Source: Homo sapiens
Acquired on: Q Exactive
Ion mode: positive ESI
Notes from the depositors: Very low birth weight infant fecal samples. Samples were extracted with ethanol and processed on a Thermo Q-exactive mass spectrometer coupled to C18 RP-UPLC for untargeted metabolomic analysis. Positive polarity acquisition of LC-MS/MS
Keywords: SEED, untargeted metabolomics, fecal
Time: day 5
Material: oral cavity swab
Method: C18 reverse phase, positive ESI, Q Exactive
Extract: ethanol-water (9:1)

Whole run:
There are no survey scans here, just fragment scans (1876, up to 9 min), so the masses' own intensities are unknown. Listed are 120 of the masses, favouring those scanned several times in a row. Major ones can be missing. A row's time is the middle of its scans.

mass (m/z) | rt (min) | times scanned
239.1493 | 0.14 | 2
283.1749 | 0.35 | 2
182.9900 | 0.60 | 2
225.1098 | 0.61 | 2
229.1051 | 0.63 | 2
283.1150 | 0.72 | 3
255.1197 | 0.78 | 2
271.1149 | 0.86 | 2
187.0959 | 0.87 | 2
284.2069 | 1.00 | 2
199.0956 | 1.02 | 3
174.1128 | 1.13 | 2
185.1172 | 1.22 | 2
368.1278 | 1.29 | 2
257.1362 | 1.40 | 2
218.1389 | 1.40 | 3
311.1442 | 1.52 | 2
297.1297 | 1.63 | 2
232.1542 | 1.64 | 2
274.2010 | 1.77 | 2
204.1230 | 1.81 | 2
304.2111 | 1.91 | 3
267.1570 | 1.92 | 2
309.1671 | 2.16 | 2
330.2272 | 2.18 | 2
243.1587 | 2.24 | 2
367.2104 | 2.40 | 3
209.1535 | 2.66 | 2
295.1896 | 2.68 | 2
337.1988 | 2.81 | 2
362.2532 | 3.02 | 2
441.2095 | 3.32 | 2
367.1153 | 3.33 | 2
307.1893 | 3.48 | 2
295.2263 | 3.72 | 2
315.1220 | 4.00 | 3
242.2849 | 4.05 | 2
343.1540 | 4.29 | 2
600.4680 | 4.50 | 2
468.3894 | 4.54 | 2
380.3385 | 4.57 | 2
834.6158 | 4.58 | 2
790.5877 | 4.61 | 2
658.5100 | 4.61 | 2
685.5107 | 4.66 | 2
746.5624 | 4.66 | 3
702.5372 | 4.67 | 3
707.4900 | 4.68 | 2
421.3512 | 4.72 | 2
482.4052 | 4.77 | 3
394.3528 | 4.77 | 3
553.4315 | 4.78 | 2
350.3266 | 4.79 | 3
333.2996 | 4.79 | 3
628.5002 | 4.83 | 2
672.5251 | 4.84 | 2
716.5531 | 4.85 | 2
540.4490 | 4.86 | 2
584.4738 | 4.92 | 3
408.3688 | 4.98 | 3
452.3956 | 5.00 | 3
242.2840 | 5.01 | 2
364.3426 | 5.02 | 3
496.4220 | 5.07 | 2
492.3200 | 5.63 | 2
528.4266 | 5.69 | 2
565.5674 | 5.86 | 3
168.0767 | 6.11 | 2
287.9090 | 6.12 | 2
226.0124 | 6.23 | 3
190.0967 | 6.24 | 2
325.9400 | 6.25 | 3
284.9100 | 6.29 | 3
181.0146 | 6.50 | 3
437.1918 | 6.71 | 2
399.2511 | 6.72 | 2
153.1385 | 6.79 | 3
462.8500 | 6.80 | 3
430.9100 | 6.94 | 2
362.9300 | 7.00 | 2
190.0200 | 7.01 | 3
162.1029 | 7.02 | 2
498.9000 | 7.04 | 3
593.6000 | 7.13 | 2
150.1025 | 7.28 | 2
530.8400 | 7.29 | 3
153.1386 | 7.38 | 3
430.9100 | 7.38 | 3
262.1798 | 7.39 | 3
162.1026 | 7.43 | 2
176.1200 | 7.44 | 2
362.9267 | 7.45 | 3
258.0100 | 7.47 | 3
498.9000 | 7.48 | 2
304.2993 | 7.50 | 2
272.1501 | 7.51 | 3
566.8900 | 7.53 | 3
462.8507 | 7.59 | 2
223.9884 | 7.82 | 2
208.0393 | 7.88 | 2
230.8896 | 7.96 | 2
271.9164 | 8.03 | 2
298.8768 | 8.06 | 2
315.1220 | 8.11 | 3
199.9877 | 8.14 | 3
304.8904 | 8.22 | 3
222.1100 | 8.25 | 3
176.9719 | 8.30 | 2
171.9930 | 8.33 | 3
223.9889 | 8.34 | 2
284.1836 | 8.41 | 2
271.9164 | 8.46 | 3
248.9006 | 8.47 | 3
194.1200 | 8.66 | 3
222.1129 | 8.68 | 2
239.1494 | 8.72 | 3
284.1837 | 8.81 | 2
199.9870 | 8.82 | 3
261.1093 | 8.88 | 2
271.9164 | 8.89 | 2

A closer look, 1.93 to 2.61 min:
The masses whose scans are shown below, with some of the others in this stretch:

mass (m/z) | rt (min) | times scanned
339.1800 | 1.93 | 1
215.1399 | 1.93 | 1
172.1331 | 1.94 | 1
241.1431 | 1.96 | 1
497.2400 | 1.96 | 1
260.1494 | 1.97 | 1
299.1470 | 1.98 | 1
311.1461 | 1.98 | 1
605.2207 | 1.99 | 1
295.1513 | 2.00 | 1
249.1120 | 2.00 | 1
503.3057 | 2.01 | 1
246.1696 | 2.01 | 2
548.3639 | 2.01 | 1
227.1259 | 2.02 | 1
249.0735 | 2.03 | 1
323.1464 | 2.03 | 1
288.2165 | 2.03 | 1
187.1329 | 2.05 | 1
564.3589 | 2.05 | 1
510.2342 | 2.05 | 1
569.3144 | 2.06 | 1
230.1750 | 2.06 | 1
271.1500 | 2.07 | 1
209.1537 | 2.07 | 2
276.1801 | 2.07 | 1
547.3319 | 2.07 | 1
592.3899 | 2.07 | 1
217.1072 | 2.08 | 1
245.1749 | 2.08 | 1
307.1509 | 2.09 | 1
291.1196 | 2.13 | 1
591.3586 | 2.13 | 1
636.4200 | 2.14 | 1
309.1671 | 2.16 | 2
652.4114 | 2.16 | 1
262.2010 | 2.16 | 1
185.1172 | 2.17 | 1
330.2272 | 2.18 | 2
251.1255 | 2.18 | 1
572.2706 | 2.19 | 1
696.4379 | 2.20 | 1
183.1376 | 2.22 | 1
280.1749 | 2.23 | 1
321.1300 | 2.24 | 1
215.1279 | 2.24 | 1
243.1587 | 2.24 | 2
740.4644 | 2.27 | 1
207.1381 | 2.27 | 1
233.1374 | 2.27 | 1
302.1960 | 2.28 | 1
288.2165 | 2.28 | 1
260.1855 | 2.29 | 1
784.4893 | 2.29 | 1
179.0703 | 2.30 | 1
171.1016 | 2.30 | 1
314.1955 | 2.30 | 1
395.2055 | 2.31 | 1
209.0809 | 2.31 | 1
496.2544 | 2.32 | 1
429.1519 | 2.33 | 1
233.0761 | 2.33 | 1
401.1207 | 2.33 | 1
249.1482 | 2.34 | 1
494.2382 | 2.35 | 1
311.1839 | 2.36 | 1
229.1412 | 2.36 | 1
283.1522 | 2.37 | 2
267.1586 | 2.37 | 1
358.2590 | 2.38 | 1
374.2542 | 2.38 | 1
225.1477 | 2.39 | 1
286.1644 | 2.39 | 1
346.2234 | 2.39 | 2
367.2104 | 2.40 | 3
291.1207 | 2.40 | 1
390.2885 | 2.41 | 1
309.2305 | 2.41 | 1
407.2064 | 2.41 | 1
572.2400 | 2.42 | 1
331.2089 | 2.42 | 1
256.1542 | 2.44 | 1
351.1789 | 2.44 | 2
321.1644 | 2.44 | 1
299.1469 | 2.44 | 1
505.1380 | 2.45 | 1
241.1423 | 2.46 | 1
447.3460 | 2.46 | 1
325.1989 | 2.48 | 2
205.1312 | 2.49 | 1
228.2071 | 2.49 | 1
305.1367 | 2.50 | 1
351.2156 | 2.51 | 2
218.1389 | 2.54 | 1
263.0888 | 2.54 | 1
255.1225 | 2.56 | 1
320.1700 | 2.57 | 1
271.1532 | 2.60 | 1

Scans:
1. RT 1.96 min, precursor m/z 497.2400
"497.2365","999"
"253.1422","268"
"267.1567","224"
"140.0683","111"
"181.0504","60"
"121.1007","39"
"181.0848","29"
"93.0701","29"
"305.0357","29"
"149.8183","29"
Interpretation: By mass alone: 121.1007 C9H13+, 93.0701 C7H9+. Formula: undetermined. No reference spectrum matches.

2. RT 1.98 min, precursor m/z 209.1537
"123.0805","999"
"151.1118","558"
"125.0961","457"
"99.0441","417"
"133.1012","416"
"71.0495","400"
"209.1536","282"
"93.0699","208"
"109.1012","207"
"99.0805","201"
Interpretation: The ion is C13H21O2+. Estimated probability 1.00.
Fragment ions: 71.0495 C4H7O+ (loss of C9H14O) | 93.0699 C7H9+ (loss of C6H12O2) | 99.0441 C5H7O2+ (loss of C8H14) | 99.0805 C6H11O+ (loss of C7H10O) | 109.1012 C8H13+ (loss of C5H8O2) | 123.0805 C8H11O+ (loss of C5H10O) | 125.0961 C8H13O+ (loss of C5H8O) | 133.1012 C10H13+ (loss of C3H8O2) | 151.1118 C10H15O+ (loss of C3H6O) | 209.1536 C13H21O2+ (precursor)

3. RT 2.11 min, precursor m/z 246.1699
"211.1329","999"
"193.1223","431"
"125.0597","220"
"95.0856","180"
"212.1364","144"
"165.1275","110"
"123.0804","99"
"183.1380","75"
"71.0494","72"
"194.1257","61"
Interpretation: Ion C12H24NO4+, likely [M+NH4]+ of C12H20O4; structure open. Estimated probability 0.95.
Fragment ions: 71.0494 C4H7O+ (loss of C8H17NO3) | 95.0856 C7H11+ (loss of C5H13NO4) | 123.0804 C8H11O+ | 125.0597 C7H9O2+ | 165.1275 C11H17O+ | 183.1380 C11H19O2+ (loss of CH5NO2) | 193.1223 C12H17O2+ (loss of 2 H2O + NH3) | 211.1329 C12H19O3+ (loss of H2O + NH3)

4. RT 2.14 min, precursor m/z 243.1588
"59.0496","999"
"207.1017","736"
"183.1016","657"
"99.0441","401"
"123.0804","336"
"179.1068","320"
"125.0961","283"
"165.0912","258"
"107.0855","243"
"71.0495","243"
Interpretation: The ion is C13H23O4+. Estimated probability 0.96.
Fragment ions: 59.0496 C3H7O+ (loss of C10H16O3) | 71.0495 C4H7O+ (loss of C9H16O3) | 99.0441 C5H7O2+ (loss of C8H16O2) | 107.0855 C8H11+ (loss of C5H12O4) | 123.0804 C8H11O+ (loss of C5H12O3) | 125.0961 C8H13O+ (loss of C5H10O3) | 165.0912 C10H13O2+ | 179.1068 C11H15O2+ | 183.1016 C10H15O3+ (loss of C3H8O)

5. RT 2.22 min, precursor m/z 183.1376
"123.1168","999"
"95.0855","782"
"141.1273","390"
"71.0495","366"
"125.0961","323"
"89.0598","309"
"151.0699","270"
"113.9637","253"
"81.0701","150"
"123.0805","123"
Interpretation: Ion C11H19O2+, likely [M+H]+ of C11H18O2; structure open. Estimated probability 0.86.
Fragment ions: 71.0495 C4H7O+ (loss of C7H12O) | 81.0701 C6H9+ (loss of C5H10O2) | 95.0855 C7H11+ (loss of C4H8O2) | 123.0805 C8H11O+ (loss of C3H8O) | 123.1168 C9H15+ (loss of C2H4O2) | 125.0961 C8H13O+ (loss of C3H6O) | 141.1273 C9H17O+ (loss of C2H2O)

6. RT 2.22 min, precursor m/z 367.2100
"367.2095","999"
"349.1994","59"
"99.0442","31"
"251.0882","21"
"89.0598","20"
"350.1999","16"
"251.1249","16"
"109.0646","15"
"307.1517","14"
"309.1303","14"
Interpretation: Ion C18H32NaO6+, likely [M+Na]+ of C18H32O6; structure open. A better scan would help confirm this. Estimated probability 0.86.
Fragment ions: 89.0598 C4H9O2+ | 99.0442 C5H7O2+ | 109.0646 C7H9O+ | 251.0882 C11H16NaO5+ (loss of C7H16O) | 251.1249 C12H20NaO4+ (loss of C6H12O2) | 307.1517 C15H24NaO5+ (loss of C3H8O) | 309.1303 C14H22NaO6+ (loss of C4H10) | 349.1994 C18H30NaO5+ (loss of H2O) | 367.2095 C18H32NaO6+ (precursor)

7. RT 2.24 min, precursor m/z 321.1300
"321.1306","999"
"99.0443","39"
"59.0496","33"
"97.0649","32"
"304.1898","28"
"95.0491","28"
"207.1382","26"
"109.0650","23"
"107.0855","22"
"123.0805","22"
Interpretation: Ion C15H22NaO6+, likely [M+Na]+ of C15H22O6; structure open. Estimated probability 0.82.
Fragment ions: 59.0496 C3H7O+ | 95.0491 C6H7O+ | 97.0649 C6H9O+ | 99.0443 C5H7O2+ | 107.0855 C8H11+ | 109.0650 C7H9O+ | 123.0805 C8H11O+ (loss of C7H11NaO5) | 207.1382 C13H19O2+ (loss of C2H3NaO4) | 321.1306 C15H22NaO6+ (precursor)

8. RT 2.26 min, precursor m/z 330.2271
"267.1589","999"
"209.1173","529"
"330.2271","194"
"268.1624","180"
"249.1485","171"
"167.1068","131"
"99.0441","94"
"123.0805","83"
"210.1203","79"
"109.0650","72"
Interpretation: Ion C17H32NO5+, likely [M+NH4]+ of C17H28O5; structure open. Estimated probability 0.85.
Candidates for C17H28O5 [M+NH4]+, with the chance of each: Arteether, CCOC1OC2OC3(C)CCC4C(C)CCC(C1C)C24OO3 23% | not listed 77%
Fragment ions: 99.0441 C5H7O2+ | 109.0650 C7H9O+ | 123.0805 C8H11O+ | 167.1068 C10H15O2+ (loss of C7H17NO3) | 249.1485 C15H21O3+ | 267.1589 C15H23O4+ | 330.2271 C17H32NO5+ (precursor)

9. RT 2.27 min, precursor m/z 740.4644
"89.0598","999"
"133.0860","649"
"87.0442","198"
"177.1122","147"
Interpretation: [M+NH4]+ of C32H66O17, probably HO-PEG16-OH, OCCOCCOCCOCCOCCOCCOCCOCCOCCOCCOCCOCCOCCOCCOCCOCCO. Estimated probability 0.83.
Candidates for C32H66O17 [M+NH4]+, with the chance of each: HO-PEG16-OH, OCCOCCOCCOCCOCCOCCOCCOCCOCCOCCOCCOCCOCCOCCOCCOCCO 83% | not listed 17%
Fragment ions: 87.0442 C4H7O2+ | 89.0598 C4H9O2+ | 133.0860 C6H13O3+ | 177.1122 C8H17O4+

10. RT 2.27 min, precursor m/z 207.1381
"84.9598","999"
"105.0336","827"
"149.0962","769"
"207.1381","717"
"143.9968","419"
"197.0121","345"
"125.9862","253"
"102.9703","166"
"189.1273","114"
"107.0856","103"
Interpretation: The ion is C13H19O2+.

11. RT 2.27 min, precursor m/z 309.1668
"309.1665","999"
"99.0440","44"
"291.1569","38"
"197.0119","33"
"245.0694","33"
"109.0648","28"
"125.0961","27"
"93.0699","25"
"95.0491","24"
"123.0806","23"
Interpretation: Best ion formula, uncertain: C15H26NaO5+. This spectrum alone may not be enough to confirm it. Estimated probability 0.52.
Fragment ions: 93.0699 C7H9+ | 95.0491 C6H7O+ | 99.0440 C5H7O2+ | 109.0648 C7H9O+ | 123.0806 C8H11O+ (loss of C7H15NaO4) | 125.0961 C8H13O+ (loss of C7H13NaO4) | 291.1569 C15H24NaO4+ (loss of H2O) | 309.1665 C15H26NaO5+ (precursor)

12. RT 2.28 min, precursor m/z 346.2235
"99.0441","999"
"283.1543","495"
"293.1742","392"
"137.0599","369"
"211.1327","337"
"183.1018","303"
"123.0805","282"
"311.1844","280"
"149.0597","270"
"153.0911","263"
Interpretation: Ion C17H32NO6+, likely [M+NH4]+ of C17H28O6; structure open. Estimated probability 0.92.
Fragment ions: 99.0441 C5H7O2+ | 123.0805 C8H11O+ | 137.0599 C8H9O2+ | 149.0597 C9H9O2+ | 153.0911 C9H13O2+ (loss of C8H19NO4) | 183.1018 C10H15O3+ (loss of C7H17NO3) | 211.1327 C12H19O3+ (loss of C5H13NO3) | 283.1543 C15H23O5+ | 293.1742 C17H25O4+ (loss of 2 H2O + NH3) | 311.1844 C17H27O5+ (loss of H2O + NH3)

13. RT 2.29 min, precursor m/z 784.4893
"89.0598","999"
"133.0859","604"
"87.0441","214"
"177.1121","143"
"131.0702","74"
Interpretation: [M+NH4]+ of C34H70O18, probably HO-PEG17-OH, OCCOCCOCCOCCOCCOCCOCCOCCOCCOCCOCCOCCOCCOCCOCCOCCOCCO. Estimated probability 0.87. Likely class: Organooxygen compounds.
Candidates for C34H70O18 [M+NH4]+, with the chance of each: HO-PEG17-OH, OCCOCCOCCOCCOCCOCCOCCOCCOCCOCCOCCOCCOCCOCCOCCOCCOCCO 87% | not listed 13%
Fragment ions: 87.0441 C4H7O2+ | 89.0598 C4H9O2+ | 131.0702 C6H11O3+ | 133.0859 C6H13O3+ | 177.1121 C8H17O4+

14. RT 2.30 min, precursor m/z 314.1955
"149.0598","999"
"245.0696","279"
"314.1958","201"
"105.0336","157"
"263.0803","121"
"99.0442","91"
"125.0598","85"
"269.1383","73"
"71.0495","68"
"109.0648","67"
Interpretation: Best ion formula, uncertain: C16H28NO5+. Estimated probability 0.69.
Fragment ions: 71.0495 C4H7O+ | 99.0442 C5H7O2+ | 105.0336 C7H5O+ | 109.0648 C7H9O+ | 125.0598 C7H9O2+ (loss of C9H19NO3) | 149.0598 C9H9O2+ | 269.1383 C14H21O5+ (loss of C2H7N) | 314.1958 C16H28NO5+ (precursor)

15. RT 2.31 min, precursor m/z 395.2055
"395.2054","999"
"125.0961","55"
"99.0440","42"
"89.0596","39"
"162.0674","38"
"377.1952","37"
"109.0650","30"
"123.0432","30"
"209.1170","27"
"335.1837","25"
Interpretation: Best ion formula, uncertain: C19H32NaO7+. This ion alone may not settle the call. Estimated probability 0.58.
Fragment ions: 89.0596 C4H9O2+ | 99.0440 C5H7O2+ | 109.0650 C7H9O+ | 123.0432 C7H7O2+ | 125.0961 C8H13O+ | 162.0674 C10H10O2+• | 209.1170 C12H17O3+ (loss of C7H15NaO4) | 335.1837 C17H28NaO5+ (loss of C2H4O2) | 377.1952 C19H30NaO6+ (loss of H2O) | 395.2054 C19H32NaO7+ (precursor)

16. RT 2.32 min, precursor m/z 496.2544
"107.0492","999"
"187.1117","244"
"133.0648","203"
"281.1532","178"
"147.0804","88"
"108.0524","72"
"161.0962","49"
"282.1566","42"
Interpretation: Tentatively OCC1OC(OC(CCc2ccc(O)cc2)CC(O)CCc2ccc(O)cc2)C(O)C(O)C1O or a related isomer (C25H34O9, [M+NH4]+). Estimated probability 0.52.
Fragment ions: 107.0492 C7H7O+ | 133.0648 C9H9O+ | 147.0804 C10H11O+ | 161.0962 C11H13O+ | 187.1117 C13H15O+

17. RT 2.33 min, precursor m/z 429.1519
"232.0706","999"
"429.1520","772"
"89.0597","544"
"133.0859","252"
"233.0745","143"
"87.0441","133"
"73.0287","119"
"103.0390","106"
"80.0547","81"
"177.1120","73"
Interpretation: Ion C21H26NaO8+, likely [M+Na]+ of C21H26O8; structure open. Estimated probability 0.85.
Candidates for C21H26O8 [M+Na]+, with the chance of each: COc1cc(C(O)C(CO)Oc2c(OC)cc(C=CCO)cc2OC)ccc1O 47% | not listed 53%
Fragment ions: 73.0287 C3H5O2+ | 87.0441 C4H7O2+ | 89.0597 C4H9O2+ | 103.0390 C4H7O3+ | 133.0859 C6H13O3+ | 177.1120 C8H17O4+ | 232.0706 C11H13NaO4+• | 429.1520 C21H26NaO8+ (precursor)

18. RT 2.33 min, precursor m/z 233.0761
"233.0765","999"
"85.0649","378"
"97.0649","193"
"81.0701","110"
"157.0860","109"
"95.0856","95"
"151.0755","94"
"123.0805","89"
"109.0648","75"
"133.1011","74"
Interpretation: By mass alone: 133.1011 C10H13+, 81.0701 C6H9+. Formula: undetermined. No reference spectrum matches.

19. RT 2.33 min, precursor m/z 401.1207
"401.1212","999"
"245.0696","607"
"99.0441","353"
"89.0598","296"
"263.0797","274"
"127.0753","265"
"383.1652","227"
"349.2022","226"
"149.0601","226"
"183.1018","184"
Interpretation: Ion C19H22NaO8+, likely [M+Na]+ of C19H22O8; structure open. A better scan would help confirm this. Estimated probability 0.85.
Fragment ions: 89.0598 C4H9O2+ | 99.0441 C5H7O2+ | 127.0753 C7H11O2+ | 149.0601 C9H9O2+ | 183.1018 C10H15O3+ | 401.1212 C19H22NaO8+ (precursor)

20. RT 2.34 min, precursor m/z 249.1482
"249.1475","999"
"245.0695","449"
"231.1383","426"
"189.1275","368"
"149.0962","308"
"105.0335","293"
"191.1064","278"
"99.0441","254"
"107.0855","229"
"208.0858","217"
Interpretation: The ion is C15H21O3+. Estimated probability 0.95.
Fragment ions: 99.0441 C5H7O2+ (loss of C10H14O) | 105.0335 C7H5O+ (loss of C8H16O2) | 107.0855 C8H11+ (loss of C7H10O3) | 149.0962 C10H13O+ (loss of C5H8O2) | 189.1275 C13H17O+ (loss of C2H4O2) | 191.1064 C12H15O2+ (loss of C3H6O) | 231.1383 C15H19O2+ (loss of H2O) | 249.1475 C15H21O3+ (precursor)

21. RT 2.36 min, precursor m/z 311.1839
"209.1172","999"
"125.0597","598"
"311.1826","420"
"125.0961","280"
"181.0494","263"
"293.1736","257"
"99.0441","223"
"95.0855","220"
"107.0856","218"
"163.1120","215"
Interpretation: Elutes with scan 12, and the two masses fit one molecule, C17H28O6, as [M+NH4]+ there and [M+H-H2O]+ here. That would make the ion C17H27O5+.
Fragment ions: 95.0855 C7H11+ | 99.0441 C5H7O2+ | 107.0856 C8H11+ | 125.0597 C7H9O2+ (loss of C10H18O3) | 125.0961 C8H13O+ (loss of C9H14O4) | 163.1120 C11H15O+ (loss of C6H12O4) | 181.0494 C9H9O4+ (loss of C8H18O) | 209.1172 C12H17O3+ (loss of C5H10O2) | 293.1736 C17H25O4+ (loss of H2O) | 311.1826 C17H27O5+ (precursor)

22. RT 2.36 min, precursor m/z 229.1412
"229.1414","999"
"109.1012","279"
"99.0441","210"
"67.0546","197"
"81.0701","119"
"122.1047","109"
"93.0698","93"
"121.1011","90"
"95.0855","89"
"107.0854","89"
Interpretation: [M+Na]+ of C10H22O4, probably Triethylene glycol monobutyl ether, CCCCOCCOCCOCCO. This ion alone may not settle the call. Estimated probability 0.70.
Fragment ions: 67.0546 C5H7+ | 81.0701 C6H9+ | 93.0698 C7H9+ | 95.0855 C7H11+ | 99.0441 C5H7O2+ | 107.0854 C8H11+ | 109.1012 C8H13+ | 121.1011 C9H13+ | 229.1414 C10H22NaO4+ (precursor)

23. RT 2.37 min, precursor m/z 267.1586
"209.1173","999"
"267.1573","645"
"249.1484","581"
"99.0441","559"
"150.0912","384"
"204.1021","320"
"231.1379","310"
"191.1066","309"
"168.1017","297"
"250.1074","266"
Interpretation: Ion C15H23O4+, likely [M+H]+ of C15H22O4; structure open. Estimated probability 0.79.
Fragment ions: 99.0441 C5H7O2+ (loss of C10H16O2) | 191.1066 C12H15O2+ (loss of C3H8O2) | 209.1173 C12H17O3+ (loss of C3H6O) | 231.1379 C15H19O2+ (loss of 2 H2O) | 249.1484 C15H21O3+ (loss of H2O) | 267.1573 C15H23O4+ (precursor)

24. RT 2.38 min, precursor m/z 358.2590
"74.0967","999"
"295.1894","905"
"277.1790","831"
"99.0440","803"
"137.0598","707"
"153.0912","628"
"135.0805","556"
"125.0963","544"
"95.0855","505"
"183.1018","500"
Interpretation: Best ion formula, uncertain: C19H36NO5+. Estimated probability 0.81.
Fragment ions: 95.0855 C7H11+ | 99.0440 C5H7O2+ | 125.0963 C8H13O+ | 135.0805 C9H11O+ | 137.0598 C8H9O2+ | 153.0912 C9H13O2+ | 183.1018 C10H15O3+ (loss of C9H21NO2) | 277.1790 C17H25O3+ | 295.1894 C17H27O4+

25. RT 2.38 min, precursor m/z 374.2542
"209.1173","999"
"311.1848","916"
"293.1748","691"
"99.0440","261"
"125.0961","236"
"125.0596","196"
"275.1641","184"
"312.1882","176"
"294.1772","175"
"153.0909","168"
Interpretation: Ion C19H36NO6+, likely [M+NH4]+ of C19H32O6; structure open. Estimated probability 0.86.
Fragment ions: 99.0440 C5H7O2+ | 125.0596 C7H9O2+ | 125.0961 C8H13O+ | 153.0909 C9H13O2+ | 275.1641 C17H23O3+ | 293.1748 C17H25O4+ | 311.1848 C17H27O5+

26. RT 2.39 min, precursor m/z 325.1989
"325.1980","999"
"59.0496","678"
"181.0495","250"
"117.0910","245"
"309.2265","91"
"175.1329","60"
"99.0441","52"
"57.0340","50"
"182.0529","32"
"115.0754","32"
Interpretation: Tentative formulas, best first: C18H29O5+ 0.70. If C18H29O5+: assigned ions: 181.0495 C9H9O4+, 175.1329 C9H19O3+, 117.0910 C6H13O2+, 115.0754 C6H11O2+, 99.0441 C5H7O2+, 59.0496 C3H7O+, 57.0340 C3H5O+. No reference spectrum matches.

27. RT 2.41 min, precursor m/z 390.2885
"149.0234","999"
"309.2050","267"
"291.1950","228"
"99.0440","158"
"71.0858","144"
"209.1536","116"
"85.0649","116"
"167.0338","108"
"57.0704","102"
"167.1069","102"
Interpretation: By mass alone: 71.0858 C5H11+, 57.0704 C4H9+. Formula: undetermined. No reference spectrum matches.

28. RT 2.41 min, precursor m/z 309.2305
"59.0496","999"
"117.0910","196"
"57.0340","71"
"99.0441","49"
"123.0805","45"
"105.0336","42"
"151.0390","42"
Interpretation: By mass alone: 59.0496 C3H7O+, 57.0340 C3H5O+. Formula: undetermined. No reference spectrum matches.

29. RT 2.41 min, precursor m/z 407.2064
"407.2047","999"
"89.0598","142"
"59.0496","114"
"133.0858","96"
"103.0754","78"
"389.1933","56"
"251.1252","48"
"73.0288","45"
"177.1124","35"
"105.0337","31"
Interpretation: Ion C20H32NaO7+, likely [M+Na]+ of C20H32O7; structure open. Estimated probability 0.83.
Fragment ions: 59.0496 C3H7O+ | 73.0288 C3H5O2+ | 89.0598 C4H9O2+ | 103.0754 C5H11O2+ | 105.0337 C7H5O+ | 133.0858 C6H13O3+ | 177.1124 C8H17O4+ | 251.1252 C12H20NaO4+ (loss of C8H12O3) | 389.1933 C20H30NaO6+ (loss of H2O) | 407.2047 C20H32NaO7+ (precursor)

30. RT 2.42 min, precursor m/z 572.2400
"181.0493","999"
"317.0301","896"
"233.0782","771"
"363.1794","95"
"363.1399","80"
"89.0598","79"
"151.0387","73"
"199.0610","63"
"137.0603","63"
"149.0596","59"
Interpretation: By mass alone: 89.0598 C4H9O2+. Formula: undetermined. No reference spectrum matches.

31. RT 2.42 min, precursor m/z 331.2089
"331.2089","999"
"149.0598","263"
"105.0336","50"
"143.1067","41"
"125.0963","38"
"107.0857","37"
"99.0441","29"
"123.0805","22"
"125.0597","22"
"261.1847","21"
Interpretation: Best ion formula, uncertain: C15H32NaO6+. This ion alone may not settle the call.

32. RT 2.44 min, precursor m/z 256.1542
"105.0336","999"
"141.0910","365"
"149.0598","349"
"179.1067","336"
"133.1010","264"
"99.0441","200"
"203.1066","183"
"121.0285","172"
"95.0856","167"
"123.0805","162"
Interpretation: Ion C13H22NO4+, likely [M+NH4]+ of C13H18O4; structure open. Estimated probability 0.88.
Fragment ions: 95.0856 C7H11+ (loss of C6H11NO4) | 99.0441 C5H7O2+ (loss of C8H15NO2) | 105.0336 C7H5O+ | 121.0285 C7H5O2+ | 123.0805 C8H11O+ (loss of C5H11NO3) | 133.1010 C10H13+ (loss of C3H9NO4) | 141.0910 C8H13O2+ (loss of C5H9NO2) | 179.1067 C11H15O2+ (loss of C2H7NO2) | 203.1066 C13H15O2+ (loss of 2 H2O + NH3)

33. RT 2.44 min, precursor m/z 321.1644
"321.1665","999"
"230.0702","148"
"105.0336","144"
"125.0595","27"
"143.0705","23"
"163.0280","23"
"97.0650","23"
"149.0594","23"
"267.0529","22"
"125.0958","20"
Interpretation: Best ion formula, uncertain: C13H25N2O7+. This spectrum alone may not be enough to confirm it. Estimated probability 0.73.
Fragment ions: 97.0650 C6H9O+ | 105.0336 C7H5O+ | 125.0595 C7H9O2+ (loss of C6H16N2O5) | 125.0958 C8H13O+ (loss of C5H12N2O6) | 143.0705 C7H11O3+ (loss of C6H14N2O4) | 149.0594 C9H9O2+ | 321.1665 C13H25N2O7+ (precursor)

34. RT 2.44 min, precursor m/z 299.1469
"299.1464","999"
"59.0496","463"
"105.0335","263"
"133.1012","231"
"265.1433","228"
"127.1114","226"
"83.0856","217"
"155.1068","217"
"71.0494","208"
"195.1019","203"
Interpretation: By mass alone: 133.1012 C10H13+, 83.0856 C6H11+, 59.0496 C3H7O+. Formula: undetermined. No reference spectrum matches.

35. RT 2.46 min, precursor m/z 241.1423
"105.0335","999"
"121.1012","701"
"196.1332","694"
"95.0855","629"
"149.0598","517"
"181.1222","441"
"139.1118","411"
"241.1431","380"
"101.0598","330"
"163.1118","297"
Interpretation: Best ion formula, uncertain: C13H21O4+. Estimated probability 0.87.
Candidates for C13H20O4 [M+H]+, with the chance of each: bis(prop-2-enyl) heptanedioate, C=CCOC(=O)CCCCCC(=O)OCC=C 4% | C#CCOC(=O)CCCCCCCCC(=O)O (in silico) 3% | 9-acetyloxynona-2,7-dienyl acetate, CC(=O)OCC=CCCCC=CCOC(C)=O 3% | not listed 90%
Fragment ions: 95.0855 C7H11+ (loss of C6H10O4) | 101.0598 C5H9O2+ (loss of C8H12O2) | 105.0335 C7H5O+ | 121.1012 C9H13+ (loss of C4H8O4) | 139.1118 C9H15O+ (loss of C4H6O3) | 163.1118 C11H15O+ (loss of C2H6O3) | 181.1222 C11H17O2+ (loss of C2H4O2) | 241.1431 C13H21O4+ (precursor)

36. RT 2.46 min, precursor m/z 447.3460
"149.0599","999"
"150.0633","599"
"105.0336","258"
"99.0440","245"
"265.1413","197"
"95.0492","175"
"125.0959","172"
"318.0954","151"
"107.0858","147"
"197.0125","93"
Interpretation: Best ion formula, uncertain: C28H47O4+. This spectrum alone may not be enough to confirm it. Estimated probability 0.68.
Candidates for C28H46O4 [M+H]+, with the chance of each: 13'-Carboxy-gamma-tocopherol, Cc1c(O)cc2c(c1C)OC(C)(CCCC(C)CCCC(C)CCCC(C)C(=O)O)CC2 35% | CC1=C(C)C(=O)C(CCC(C)CCCC(C)CCCC(C)CCCC(C)C(=O)O)=CC1=O 4% | not listed 61%
Fragment ions: 95.0492 C6H7O+ | 99.0440 C5H7O2+ | 105.0336 C7H5O+ | 107.0858 C8H11+ | 125.0959 C8H13O+ | 149.0599 C9H9O2+

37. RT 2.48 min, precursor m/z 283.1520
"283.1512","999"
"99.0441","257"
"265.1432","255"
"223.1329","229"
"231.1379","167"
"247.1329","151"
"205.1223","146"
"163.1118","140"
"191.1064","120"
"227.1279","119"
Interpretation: Formula: undetermined. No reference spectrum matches.

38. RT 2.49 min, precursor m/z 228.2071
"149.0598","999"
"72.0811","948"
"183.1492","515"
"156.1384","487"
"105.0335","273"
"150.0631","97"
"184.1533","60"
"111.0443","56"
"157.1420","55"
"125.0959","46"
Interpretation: Best ion formula, uncertain: C12H26N3O+. A better scan would help confirm this. Estimated probability 0.90.
Fragment ions: 72.0811 C4H10N+ (loss of C8H16N2O) | 105.0335 C7H5O+ | 125.0959 C8H13O+ (loss of C4H13N3) | 156.1384 C9H18NO+ (loss of C3H8N2) | 183.1492 C10H19N2O+ (loss of C2H7N)

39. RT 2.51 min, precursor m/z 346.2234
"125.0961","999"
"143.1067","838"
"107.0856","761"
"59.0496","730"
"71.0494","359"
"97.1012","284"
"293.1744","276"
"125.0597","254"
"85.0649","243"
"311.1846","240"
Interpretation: Ion C17H32NO6+, likely [M+NH4]+ of C17H28O6; structure open. Estimated probability 0.85.
Fragment ions: 59.0496 C3H7O+ | 71.0494 C4H7O+ | 85.0649 C5H9O+ | 97.1012 C7H13+ | 107.0856 C8H11+ | 125.0597 C7H9O2+ | 125.0961 C8H13O+ | 143.1067 C8H15O2+ | 293.1744 C17H25O4+ (loss of 2 H2O + NH3) | 311.1846 C17H27O5+ (loss of H2O + NH3)

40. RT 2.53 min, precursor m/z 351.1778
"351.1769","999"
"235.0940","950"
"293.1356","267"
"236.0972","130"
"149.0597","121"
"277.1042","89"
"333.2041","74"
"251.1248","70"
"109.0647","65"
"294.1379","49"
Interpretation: This mass peaks at the same time as that of scan 12, and the two masses fit one molecule, C17H28O6, as [M+NH4]+ there and [M+Na]+ here. The ion is then C17H28NaO6+.
Fragment ions: 109.0647 C7H9O+ | 149.0597 C9H9O2+ | 235.0940 C11H16NaO4+ (loss of C6H12O2) | 251.1248 C12H20NaO4+ (loss of C5H8O2) | 277.1042 C13H18NaO5+ (loss of C4H10O) | 293.1356 C14H22NaO5+ (loss of C3H6O) | 351.1769 C17H28NaO6+ (precursor)

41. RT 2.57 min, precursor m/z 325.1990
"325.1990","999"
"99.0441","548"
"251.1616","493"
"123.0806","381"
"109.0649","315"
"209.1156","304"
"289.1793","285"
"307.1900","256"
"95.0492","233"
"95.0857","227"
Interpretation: The ion is C18H29O5+. Estimated probability 0.92.
Fragment ions: 95.0492 C6H7O+ | 95.0857 C7H11+ | 99.0441 C5H7O2+ | 109.0649 C7H9O+ | 123.0806 C8H11O+ | 289.1793 C18H25O3+ (loss of 2 H2O) | 307.1900 C18H27O4+ (loss of H2O) | 325.1990 C18H29O5+ (precursor)

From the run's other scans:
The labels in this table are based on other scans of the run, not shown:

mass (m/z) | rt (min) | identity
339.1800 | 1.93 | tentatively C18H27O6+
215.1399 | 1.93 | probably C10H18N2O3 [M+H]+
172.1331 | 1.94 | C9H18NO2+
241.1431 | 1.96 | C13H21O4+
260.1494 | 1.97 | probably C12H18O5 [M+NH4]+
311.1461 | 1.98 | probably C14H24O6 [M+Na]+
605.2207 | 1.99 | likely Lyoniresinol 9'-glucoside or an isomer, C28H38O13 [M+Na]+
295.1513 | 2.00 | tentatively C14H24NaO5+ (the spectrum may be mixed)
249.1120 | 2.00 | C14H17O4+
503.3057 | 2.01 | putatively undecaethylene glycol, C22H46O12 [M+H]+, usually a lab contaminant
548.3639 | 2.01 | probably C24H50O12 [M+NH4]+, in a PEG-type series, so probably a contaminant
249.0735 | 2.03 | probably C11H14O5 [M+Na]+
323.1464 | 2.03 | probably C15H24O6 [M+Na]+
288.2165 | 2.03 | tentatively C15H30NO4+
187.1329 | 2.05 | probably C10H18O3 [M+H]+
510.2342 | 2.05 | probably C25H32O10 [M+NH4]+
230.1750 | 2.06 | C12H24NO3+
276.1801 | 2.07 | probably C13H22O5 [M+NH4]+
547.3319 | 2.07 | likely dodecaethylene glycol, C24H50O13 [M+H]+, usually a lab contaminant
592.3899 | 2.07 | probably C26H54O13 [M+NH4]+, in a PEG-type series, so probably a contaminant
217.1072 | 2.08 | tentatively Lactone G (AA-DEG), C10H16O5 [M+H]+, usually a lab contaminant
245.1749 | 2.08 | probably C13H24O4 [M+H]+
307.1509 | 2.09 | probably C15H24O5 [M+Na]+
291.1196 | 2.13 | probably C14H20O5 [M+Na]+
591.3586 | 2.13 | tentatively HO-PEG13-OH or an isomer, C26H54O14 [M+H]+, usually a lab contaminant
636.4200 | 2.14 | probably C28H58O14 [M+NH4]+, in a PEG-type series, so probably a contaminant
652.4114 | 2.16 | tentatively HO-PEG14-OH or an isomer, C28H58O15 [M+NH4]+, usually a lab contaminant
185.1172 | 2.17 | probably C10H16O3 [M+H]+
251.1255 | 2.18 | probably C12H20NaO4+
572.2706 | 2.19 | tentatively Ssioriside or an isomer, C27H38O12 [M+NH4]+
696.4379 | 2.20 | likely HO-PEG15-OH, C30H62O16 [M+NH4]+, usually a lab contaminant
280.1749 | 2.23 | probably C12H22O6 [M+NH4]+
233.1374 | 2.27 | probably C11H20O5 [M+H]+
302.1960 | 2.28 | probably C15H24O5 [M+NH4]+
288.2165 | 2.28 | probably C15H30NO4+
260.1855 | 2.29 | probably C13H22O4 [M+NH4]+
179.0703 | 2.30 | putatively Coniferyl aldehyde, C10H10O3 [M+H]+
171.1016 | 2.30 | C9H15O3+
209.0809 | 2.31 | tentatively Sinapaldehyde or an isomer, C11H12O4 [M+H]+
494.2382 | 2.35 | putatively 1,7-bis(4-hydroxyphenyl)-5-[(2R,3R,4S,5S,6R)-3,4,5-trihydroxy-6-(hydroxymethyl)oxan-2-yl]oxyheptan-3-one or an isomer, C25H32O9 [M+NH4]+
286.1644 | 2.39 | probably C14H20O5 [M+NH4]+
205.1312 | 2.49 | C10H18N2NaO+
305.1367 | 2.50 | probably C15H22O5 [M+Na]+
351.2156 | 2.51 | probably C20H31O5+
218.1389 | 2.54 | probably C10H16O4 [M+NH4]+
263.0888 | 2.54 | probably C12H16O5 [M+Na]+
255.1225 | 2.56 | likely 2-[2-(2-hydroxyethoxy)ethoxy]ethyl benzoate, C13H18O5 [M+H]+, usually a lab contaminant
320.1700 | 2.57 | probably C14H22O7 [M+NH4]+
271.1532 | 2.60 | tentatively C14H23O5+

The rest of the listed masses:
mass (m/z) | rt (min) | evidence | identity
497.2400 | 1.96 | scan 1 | not assigned
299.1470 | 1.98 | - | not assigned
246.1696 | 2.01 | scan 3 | probably C12H20O4 [M+NH4]+
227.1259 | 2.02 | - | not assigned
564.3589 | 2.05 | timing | probably [M+NH4]+ of the molecule that gives 547.3319 (likely dodecaethylene glycol), usually a lab contaminant
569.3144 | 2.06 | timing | probably [M+Na]+ of the molecule that gives 547.3319 (likely dodecaethylene glycol), usually a lab contaminant
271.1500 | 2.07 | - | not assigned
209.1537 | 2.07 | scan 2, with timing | probably [M+H-2H2O]+ of the molecule that gives 245.1749 (C13H24O4)
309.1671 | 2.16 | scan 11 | tentatively C15H26NaO5+
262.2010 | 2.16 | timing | probably [M+NH4]+ of the molecule that gives 245.1749 (C13H24O4)
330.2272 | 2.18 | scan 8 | probably C17H28O5 [M+NH4]+
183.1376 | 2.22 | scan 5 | probably C11H18O2 [M+H]+
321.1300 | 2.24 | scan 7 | probably C15H22O6 [M+Na]+
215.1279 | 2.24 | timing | probably [M+H-H2O]+ of the molecule that gives 233.1374 (C11H20O5)
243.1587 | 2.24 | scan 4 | C13H23O4+
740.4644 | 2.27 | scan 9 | likely HO-PEG16-OH, C32H66O17 [M+NH4]+, usually a lab contaminant
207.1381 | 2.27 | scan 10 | probably C13H19O2+
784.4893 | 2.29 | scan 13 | likely HO-PEG17-OH, C34H70O18 [M+NH4]+, usually a lab contaminant
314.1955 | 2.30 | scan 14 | tentatively C16H28NO5+
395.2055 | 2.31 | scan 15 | tentatively C19H32NaO7+
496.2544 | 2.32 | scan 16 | tentatively OCC1OC(OC(CCc2ccc(O)cc2)CC(O)CCc2ccc(O)cc2)C(O)C(O)C1O or an isomer, C25H34O9 [M+NH4]+
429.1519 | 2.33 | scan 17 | probably C21H26O8 [M+Na]+
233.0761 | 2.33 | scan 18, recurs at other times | not assigned (perhaps background, or a peak's tail)
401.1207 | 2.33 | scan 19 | probably C19H22O8 [M+Na]+
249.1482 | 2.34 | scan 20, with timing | probably [M+H-H2O]+ of the molecule that gives 267.1586 (C15H22O4)
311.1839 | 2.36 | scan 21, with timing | probably [M+H-H2O]+ of the molecule that gives 346.2234 (C17H28O6)
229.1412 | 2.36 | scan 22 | likely Triethylene glycol monobutyl ether, C10H22O4 [M+Na]+, usually a lab contaminant
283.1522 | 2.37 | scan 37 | not assigned
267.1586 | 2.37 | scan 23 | probably C15H22O4 [M+H]+
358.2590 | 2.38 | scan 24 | tentatively C19H36NO5+
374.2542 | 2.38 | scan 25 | probably C19H32O6 [M+NH4]+
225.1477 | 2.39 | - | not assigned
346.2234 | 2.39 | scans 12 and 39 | probably C17H28O6 [M+NH4]+
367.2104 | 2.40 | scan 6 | probably C18H32O6 [M+Na]+
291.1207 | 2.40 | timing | probably [M+Na]+ of the molecule that gives 286.1644 (C14H20O5)
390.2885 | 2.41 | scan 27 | not assigned
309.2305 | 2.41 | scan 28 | not assigned
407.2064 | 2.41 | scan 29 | probably C20H32O7 [M+Na]+
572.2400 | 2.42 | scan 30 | not assigned
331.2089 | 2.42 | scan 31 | tentatively C15H32NaO6+
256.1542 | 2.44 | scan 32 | probably C13H18O4 [M+NH4]+
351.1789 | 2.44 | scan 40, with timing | probably [M+Na]+ of the molecule that gives 346.2234 (C17H28O6)
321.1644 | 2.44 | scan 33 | tentatively C13H25N2O7+
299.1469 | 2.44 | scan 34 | not assigned
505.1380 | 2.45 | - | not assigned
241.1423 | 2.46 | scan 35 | tentatively C13H21O4+
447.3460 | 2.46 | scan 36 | tentatively C28H47O4+
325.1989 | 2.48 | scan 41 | C18H29O5+
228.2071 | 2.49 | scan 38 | tentatively C12H26N3O+

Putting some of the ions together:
- At 2.07 min, 3 masses probably come from one molecule, likely dodecaethylene glycol (C24H50O13), usually a lab contaminant: 547.3319 [M+H]+, 569.3144 [M+Na]+ and 564.3589 [M+NH4]+.
- At 2.08 min, 3 masses probably come from one molecule, C13H24O4: 245.1749 [M+H]+, 262.2010 [M+NH4]+ and 209.1537 [M+H-2H2O]+.
- At 2.27 min, 2 masses probably come from one molecule, C11H20O5: 233.1374 [M+H]+ and 215.1279 [M+H-H2O]+.
- At 2.37 min, 2 masses probably come from one molecule, C15H22O4: 267.1586 [M+H]+ and 249.1482 [M+H-H2O]+.
- At 2.39 min, 2 masses probably come from one molecule, C14H20O5: 286.1644 [M+NH4]+ and 291.1207 [M+Na]+.
- At 2.39 min, 3 masses probably come from one molecule, C17H28O6: 346.2234 [M+NH4]+, 351.1789 [M+Na]+ and 311.1839 [M+H-H2O]+.